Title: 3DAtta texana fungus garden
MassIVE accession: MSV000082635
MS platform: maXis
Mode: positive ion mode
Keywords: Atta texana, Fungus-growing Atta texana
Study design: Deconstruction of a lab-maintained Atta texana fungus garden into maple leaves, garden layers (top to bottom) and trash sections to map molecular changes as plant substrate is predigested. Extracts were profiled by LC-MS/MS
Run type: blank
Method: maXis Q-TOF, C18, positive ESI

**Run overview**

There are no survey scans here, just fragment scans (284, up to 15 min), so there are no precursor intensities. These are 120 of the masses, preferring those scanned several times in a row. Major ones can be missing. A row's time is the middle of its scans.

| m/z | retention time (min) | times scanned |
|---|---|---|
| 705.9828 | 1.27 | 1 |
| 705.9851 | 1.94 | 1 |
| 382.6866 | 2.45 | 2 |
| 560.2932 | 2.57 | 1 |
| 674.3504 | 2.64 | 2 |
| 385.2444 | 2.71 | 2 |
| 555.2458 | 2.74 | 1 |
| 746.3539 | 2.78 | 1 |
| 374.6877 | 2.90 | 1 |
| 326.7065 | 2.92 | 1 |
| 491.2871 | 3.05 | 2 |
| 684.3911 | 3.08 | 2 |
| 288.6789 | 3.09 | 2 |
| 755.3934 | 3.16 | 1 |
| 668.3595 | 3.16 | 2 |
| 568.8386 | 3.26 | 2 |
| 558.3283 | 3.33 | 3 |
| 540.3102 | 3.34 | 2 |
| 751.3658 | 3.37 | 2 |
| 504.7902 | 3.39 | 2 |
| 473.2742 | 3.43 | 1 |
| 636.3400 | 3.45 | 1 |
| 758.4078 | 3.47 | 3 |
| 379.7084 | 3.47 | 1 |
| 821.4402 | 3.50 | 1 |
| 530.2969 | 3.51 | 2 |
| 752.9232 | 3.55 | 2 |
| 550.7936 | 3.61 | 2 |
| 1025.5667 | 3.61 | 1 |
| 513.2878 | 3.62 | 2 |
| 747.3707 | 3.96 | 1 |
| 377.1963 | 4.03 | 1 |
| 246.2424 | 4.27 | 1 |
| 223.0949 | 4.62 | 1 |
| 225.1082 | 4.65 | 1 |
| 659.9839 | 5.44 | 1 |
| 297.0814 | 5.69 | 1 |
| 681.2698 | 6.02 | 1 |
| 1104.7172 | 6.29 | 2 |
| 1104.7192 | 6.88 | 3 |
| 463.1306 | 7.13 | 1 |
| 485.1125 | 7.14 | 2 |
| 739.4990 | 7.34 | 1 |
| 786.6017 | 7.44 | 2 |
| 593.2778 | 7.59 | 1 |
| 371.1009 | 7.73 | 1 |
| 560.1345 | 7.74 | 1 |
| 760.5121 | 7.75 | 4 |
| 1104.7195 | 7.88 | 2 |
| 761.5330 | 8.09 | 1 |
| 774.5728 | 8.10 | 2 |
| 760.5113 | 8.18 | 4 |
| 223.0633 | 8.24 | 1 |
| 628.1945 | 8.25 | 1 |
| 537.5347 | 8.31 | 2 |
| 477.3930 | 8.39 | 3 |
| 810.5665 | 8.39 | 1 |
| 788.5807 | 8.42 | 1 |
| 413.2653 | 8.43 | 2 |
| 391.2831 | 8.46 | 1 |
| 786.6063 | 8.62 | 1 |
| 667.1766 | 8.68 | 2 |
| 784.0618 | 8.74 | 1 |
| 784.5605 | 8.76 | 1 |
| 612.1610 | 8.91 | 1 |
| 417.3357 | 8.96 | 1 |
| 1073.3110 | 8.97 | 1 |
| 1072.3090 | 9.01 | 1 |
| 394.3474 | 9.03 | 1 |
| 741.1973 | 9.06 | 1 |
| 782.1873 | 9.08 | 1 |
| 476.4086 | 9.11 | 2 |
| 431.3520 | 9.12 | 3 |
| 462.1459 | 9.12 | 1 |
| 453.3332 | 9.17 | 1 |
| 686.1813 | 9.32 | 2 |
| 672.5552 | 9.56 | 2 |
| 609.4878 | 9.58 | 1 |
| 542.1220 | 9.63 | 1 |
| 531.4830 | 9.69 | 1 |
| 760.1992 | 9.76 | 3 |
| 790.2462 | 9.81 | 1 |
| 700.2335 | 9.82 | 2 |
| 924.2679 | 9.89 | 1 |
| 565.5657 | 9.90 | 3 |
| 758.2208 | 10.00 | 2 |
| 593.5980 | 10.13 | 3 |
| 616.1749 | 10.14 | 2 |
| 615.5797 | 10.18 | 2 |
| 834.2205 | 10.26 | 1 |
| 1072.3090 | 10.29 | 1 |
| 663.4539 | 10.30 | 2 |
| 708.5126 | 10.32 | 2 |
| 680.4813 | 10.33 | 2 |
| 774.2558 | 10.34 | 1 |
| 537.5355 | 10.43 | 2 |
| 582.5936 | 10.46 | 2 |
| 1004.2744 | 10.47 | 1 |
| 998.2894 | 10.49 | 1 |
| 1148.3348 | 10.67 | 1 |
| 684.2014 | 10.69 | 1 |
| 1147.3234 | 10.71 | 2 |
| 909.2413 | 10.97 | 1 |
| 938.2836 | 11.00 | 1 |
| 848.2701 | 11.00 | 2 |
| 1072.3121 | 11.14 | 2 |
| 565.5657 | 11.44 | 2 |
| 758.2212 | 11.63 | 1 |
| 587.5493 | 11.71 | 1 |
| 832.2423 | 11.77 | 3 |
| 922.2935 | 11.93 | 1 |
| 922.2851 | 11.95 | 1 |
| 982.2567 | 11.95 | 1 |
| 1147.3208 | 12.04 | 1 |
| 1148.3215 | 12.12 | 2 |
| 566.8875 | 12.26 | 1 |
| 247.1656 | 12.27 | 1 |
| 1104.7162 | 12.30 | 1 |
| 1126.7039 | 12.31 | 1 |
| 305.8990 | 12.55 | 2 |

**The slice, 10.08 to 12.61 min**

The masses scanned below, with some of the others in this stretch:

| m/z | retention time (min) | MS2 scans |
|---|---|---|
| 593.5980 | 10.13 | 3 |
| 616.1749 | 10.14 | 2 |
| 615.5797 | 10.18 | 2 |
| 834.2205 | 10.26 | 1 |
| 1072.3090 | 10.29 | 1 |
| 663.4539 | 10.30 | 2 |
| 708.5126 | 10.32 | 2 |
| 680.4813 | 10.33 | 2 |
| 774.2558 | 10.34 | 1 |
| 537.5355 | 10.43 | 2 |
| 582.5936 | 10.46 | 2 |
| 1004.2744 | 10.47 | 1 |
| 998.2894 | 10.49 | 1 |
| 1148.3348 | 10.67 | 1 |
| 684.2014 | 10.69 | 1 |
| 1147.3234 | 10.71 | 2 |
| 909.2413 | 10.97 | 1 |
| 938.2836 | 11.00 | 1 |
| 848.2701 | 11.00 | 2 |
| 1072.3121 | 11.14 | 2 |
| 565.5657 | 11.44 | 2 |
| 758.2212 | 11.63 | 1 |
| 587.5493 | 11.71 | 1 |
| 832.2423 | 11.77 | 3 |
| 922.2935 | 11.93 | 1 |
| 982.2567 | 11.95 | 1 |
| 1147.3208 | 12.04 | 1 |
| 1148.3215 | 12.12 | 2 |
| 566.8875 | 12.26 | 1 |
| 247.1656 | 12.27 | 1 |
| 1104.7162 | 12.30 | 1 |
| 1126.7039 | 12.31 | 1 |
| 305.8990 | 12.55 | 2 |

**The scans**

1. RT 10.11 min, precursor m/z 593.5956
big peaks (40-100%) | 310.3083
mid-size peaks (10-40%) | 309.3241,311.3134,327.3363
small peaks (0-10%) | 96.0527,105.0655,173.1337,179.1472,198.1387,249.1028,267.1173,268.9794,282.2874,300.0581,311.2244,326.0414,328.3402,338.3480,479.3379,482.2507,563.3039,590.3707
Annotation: Ion formula probably C38H77N2O2+. This spectrum alone may not be enough to confirm it.
Chance of each structure for C38H76N2O2 [M+H]+: CCCCCCCCCCCCCCCCCC(=O)NCCNC(=O)CCCCCCCCCCCCCCCCC, p=0.32; something else, p=0.68
Peak formulas, by exact mass: 105.0655 C3H9N2O2+; 309.3241 C20H41N2+; 310.3083 C20H40NO+; 327.3363 C20H43N2O+

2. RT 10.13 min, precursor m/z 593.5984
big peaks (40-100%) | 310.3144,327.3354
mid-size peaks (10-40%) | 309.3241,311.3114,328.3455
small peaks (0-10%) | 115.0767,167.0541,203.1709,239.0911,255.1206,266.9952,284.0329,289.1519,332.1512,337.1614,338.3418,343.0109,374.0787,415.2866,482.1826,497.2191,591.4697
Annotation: Ion formula probably C38H77N2O2+. This spectrum alone may not be enough to confirm it. Some main peaks are unassigned, so the spectrum may be mixed.

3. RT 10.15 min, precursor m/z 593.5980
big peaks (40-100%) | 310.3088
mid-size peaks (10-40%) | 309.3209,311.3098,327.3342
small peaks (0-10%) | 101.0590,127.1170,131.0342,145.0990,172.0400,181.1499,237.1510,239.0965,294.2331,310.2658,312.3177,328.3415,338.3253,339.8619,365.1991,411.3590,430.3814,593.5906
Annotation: Ion formula probably C38H77N2O2+. This spectrum alone may not be enough to confirm it.
Chance of each structure for C38H76N2O2 [M+H]+: CCCCCCCCCCCCCCCCCC(=O)NCCNC(=O)CCCCCCCCCCCCCCCCC, p=0.45; N-(2-aminoethyl)-N-octadecanoyloctadecanamide, CCCCCCCCCCCCCCCCCC(=O)N(CCN)C(=O)CCCCCCCCCCCCCCCCC, p=0.03; something else, p=0.52
Peak formulas, by exact mass: 101.0590 C5H9O2+; 310.3088 C20H40NO+; 593.5906 precursor

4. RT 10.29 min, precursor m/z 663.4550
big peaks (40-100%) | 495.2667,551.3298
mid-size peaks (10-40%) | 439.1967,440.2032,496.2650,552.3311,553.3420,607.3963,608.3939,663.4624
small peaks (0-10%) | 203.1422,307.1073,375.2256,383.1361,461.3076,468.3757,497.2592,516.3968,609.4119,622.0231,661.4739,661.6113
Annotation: Likely Tris(2,4-di-tert-butylphenyl)phosphate, CC(C)(C)c1ccc(OP(=O)(Oc2ccc(C(C)(C)C)cc2C(C)(C)C)Oc2ccc(C(C)(C)C)cc2C(C)(C)C)c(C(C)(C)C)c1 (C42H63O4P, [M+H]+). Likely class: Organic phosphoric acids and derivatives.
Chance of each structure for C42H63O4P [M+H]+: Tris(2,4-di-tert-butylphenyl)phosphate, CC(C)(C)c1ccc(OP(=O)(Oc2ccc(C(C)(C)C)cc2C(C)(C)C)Oc2ccc(C(C)(C)C)cc2C(C)(C)C)c(C(C)(C)C)c1, p=0.81; something else, p=0.19
Peak formulas, by exact mass: 307.1073 C16H20O4P+; 495.2667 C30H40O4P+; 551.3298 C34H48O4P+; 553.3420 C34H50O4P+

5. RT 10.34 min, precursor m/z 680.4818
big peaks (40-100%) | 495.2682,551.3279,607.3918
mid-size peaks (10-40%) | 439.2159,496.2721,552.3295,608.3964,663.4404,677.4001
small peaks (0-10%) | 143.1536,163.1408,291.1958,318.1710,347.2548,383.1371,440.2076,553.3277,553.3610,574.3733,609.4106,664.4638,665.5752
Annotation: Elutes with scan 4, and the two masses fit one molecule, C42H63O4P, as [M+H]+ there and [M+NH4]+ here. Likely Tris(2,4-di-tert-butylphenyl)phosphate, CC(C)(C)c1ccc(OP(=O)(Oc2ccc(C(C)(C)C)cc2C(C)(C)C)Oc2ccc(C(C)(C)C)cc2C(C)(C)C)c(C(C)(C)C)c1 (C42H63O4P, [M+NH4]+). Likely class: Organic phosphoric acids and derivatives. A better scan would help confirm this.
Chance of each structure for C42H63O4P [M+NH4]+: Tris(2,4-di-tert-butylphenyl)phosphate, CC(C)(C)c1ccc(OP(=O)(Oc2ccc(C(C)(C)C)cc2C(C)(C)C)Oc2ccc(C(C)(C)C)cc2C(C)(C)C)c(C(C)(C)C)c1, p=0.75; something else, p=0.25
Peak formulas, by exact mass: 495.2682 C30H40O4P+; 551.3279 C34H48O4P+; 607.3918 C38H56O4P+ (C4H11N lost); 608.3964 C38H57O4P+•

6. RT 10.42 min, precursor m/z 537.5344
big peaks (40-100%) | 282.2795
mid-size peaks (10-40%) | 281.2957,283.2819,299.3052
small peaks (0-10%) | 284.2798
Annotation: Ion C34H69N2O2+, likely [M+H]+ of C34H68N2O2; structure open.
Chance of each structure for C34H68N2O2 [M+H]+: N-[2-(hexadecanoylamino)ethyl]hexadecanamide, CCCCCCCCCCCCCCCC(=O)NCCNC(=O)CCCCCCCCCCCCCCC, p=0.61; something else, p=0.39
Peak formulas, by exact mass: 281.2957 C18H37N2+; 282.2795 C18H36NO+; 299.3052 C18H39N2O+

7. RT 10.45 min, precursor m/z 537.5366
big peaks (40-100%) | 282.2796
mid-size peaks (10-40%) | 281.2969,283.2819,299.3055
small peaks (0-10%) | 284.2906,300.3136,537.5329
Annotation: Ion C34H69N2O2+, likely [M+H]+ of C34H68N2O2; structure open. Likely class: Fatty Acyls.
Chance of each structure for C34H68N2O2 [M+H]+: N-[2-(hexadecanoylamino)ethyl]hexadecanamide, CCCCCCCCCCCCCCCC(=O)NCCNC(=O)CCCCCCCCCCCCCCC, p=0.61; something else, p=0.39
Peak formulas, by exact mass: 282.2796 C18H36NO+; 299.3055 C18H39N2O+; 537.5329 precursor

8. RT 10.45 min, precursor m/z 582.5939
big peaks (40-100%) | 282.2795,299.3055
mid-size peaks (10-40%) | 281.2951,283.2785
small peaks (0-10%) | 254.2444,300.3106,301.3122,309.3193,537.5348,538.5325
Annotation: [M+NH4]+ of C36H72N2O2; probably N-[2-(hexadecanoylamino)ethyl]octadecanamide, CCCCCCCCCCCCCCCCCC(=O)NCCNC(=O)CCCCCCCCCCCCCCC or a near isomer.
Peak formulas, by exact mass: 281.2951 C18H37N2+; 282.2795 C18H36NO+; 299.3055 C18H39N2O+; 537.5348 C34H69N2O2+ (C2H7N lost); 538.5325 C33H68N3O2+ (C3H8 lost)

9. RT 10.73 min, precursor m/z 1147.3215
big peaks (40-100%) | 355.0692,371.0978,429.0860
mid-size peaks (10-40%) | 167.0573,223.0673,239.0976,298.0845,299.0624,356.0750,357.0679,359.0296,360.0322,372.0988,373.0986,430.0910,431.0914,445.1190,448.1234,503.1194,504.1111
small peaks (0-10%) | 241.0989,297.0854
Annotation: Reads as siloxane background ion.

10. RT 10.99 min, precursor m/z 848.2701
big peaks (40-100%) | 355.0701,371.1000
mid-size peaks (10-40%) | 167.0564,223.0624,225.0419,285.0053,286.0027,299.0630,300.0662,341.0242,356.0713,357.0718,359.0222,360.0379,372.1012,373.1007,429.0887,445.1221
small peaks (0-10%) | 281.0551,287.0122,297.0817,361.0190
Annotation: Reads as siloxane background ion.

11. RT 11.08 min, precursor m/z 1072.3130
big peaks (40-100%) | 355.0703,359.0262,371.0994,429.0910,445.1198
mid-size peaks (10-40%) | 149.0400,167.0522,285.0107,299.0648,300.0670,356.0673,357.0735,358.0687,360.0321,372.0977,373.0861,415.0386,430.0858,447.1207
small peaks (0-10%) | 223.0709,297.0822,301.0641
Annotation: Reads as siloxane background ion.

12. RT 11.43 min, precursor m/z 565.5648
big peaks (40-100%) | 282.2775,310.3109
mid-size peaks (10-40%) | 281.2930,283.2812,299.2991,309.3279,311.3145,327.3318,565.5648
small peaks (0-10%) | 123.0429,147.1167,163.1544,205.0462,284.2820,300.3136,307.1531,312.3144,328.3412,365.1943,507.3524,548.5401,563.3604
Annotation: Tentatively N-[2-(hexadecanoylamino)ethyl]octadecanamide, CCCCCCCCCCCCCCCCCC(=O)NCCNC(=O)CCCCCCCCCCCCCCC or a related isomer (C36H72N2O2, [M+H]+).
Peak formulas, by exact mass: 281.2930 C18H37N2+; 282.2775 C18H36NO+; 309.3279 C20H41N2+; 310.3109 C20H40NO+; 565.5648 precursor

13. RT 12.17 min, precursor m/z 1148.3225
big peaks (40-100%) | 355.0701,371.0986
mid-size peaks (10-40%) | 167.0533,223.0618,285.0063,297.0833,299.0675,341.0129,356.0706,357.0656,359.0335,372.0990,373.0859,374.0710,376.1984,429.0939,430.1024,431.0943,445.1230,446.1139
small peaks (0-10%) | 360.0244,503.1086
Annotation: Reads as siloxane background ion.

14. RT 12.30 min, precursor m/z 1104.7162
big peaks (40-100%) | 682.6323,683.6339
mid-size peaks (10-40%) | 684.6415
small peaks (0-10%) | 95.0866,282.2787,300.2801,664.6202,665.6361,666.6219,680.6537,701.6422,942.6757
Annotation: Tentatively MIPC-D (C24), CCCCCCCCCCCCCCCCCCCCCC(O)C(O)C(=O)NC(COP(=O)(O)OC1C(O)C(O)C(O)C(O)C1OC1OC(CO)C(O)C(O)C1O)C(O)C(O)CCCCCCCCCCCCCC or a related isomer (C54H106NO19P, [M+H]+).
Chance of each structure for C54H106NO19P [M+H]+: MIPC-D (C24), CCCCCCCCCCCCCCCCCCCCCC(O)C(O)C(=O)NC(COP(=O)(O)OC1C(O)C(O)C(O)C(O)C1OC1OC(CO)C(O)C(O)C1O)C(O)C(O)CCCCCCCCCCCCCC, p=0.10; something else, p=0.90
Peak formulas, by exact mass: 282.2787 C18H36NO+; 664.6202 C42H82NO4+; 680.6537 C43H86NO4+; 682.6323 C42H84NO5+; 684.6415 C42H87NO3P+

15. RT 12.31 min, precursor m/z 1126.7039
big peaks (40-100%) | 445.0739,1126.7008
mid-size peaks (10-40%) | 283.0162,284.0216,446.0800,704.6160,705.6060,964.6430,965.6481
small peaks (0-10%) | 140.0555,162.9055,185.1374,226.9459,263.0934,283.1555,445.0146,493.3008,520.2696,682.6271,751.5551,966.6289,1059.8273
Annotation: Appears at about the same time as scan 14, and together they fit one molecule, C54H106NO19P, as [M+H]+ there and [M+Na]+ here. The ion is then C54H106NNaO19P+.
Peak formulas, by exact mass: 140.0555 C3H10NO5+; 705.6060 C44H81O6+; 751.5551 C40H79O12+; 964.6430 C48H96NNaO14P+; 1126.7008 precursor

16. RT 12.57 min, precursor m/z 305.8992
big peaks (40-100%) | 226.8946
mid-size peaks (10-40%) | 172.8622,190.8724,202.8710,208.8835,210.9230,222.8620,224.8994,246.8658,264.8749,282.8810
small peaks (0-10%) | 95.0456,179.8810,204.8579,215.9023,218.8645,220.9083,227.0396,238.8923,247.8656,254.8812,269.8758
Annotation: Reads as inorganic or metal-containing ion. A better scan would help confirm this.

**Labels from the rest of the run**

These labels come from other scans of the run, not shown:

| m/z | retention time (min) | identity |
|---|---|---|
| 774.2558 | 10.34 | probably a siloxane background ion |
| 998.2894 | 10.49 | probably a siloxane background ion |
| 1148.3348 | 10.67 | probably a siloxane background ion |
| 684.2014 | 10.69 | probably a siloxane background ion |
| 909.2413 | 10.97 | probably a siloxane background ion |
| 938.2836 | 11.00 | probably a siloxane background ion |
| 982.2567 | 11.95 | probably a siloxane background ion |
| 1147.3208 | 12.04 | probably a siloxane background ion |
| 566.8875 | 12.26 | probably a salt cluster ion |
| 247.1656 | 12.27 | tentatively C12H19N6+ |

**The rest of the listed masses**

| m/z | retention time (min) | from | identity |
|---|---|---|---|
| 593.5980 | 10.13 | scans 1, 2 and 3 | tentatively C38H77N2O2+ |
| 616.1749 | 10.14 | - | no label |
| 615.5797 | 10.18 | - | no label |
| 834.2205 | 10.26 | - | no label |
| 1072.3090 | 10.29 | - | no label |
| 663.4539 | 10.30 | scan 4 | likely Tris(2,4-di-tert-butylphenyl)phosphate, C42H63O4P [M+H]+, usually a lab contaminant |
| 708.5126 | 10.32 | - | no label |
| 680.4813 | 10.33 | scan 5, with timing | probably [M+NH4]+ of the molecule that gives 663.4539 (likely Tris(2,4-di-tert-butylphenyl)phosphate), usually a lab contaminant |
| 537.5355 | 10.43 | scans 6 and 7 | probably C34H68N2O2 [M+H]+ |
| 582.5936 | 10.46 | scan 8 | likely N-[2-(hexadecanoylamino)ethyl]octadecanamide or an isomer, C36H72N2O2 [M+NH4]+, usually a lab contaminant |
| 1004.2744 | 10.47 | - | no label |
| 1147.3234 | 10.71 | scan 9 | probably a siloxane background ion |
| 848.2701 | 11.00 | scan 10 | probably a siloxane background ion |
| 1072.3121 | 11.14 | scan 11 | probably a siloxane background ion |
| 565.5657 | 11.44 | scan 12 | tentatively N-[2-(hexadecanoylamino)ethyl]octadecanamide or an isomer, C36H72N2O2 [M+H]+, usually a lab contaminant |
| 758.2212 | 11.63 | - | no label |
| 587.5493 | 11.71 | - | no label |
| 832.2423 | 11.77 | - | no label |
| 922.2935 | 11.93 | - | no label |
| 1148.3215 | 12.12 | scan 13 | probably a siloxane background ion |
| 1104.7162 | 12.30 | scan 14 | tentatively MIPC-D (C24) or an isomer, C54H106NO19P [M+H]+ |
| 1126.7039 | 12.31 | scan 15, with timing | probably [M+Na]+ of the molecule that gives 1104.7162 (tentatively MIPC-D (C24) or an isomer) |
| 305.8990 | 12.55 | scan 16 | probably an inorganic or metal-containing ion |

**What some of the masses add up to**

- At 10.30 min, 2 masses probably come from one molecule, likely Tris(2,4-di-tert-butylphenyl)phosphate (C42H63O4P), usually a lab contaminant: 663.4539 [M+H]+ and 680.4813 [M+NH4]+.
- At 12.30 min, 2 masses probably come from one molecule, tentatively MIPC-D (C24) or an isomer (C54H106NO19P): 1104.7162 [M+H]+ and 1126.7039 [M+Na]+.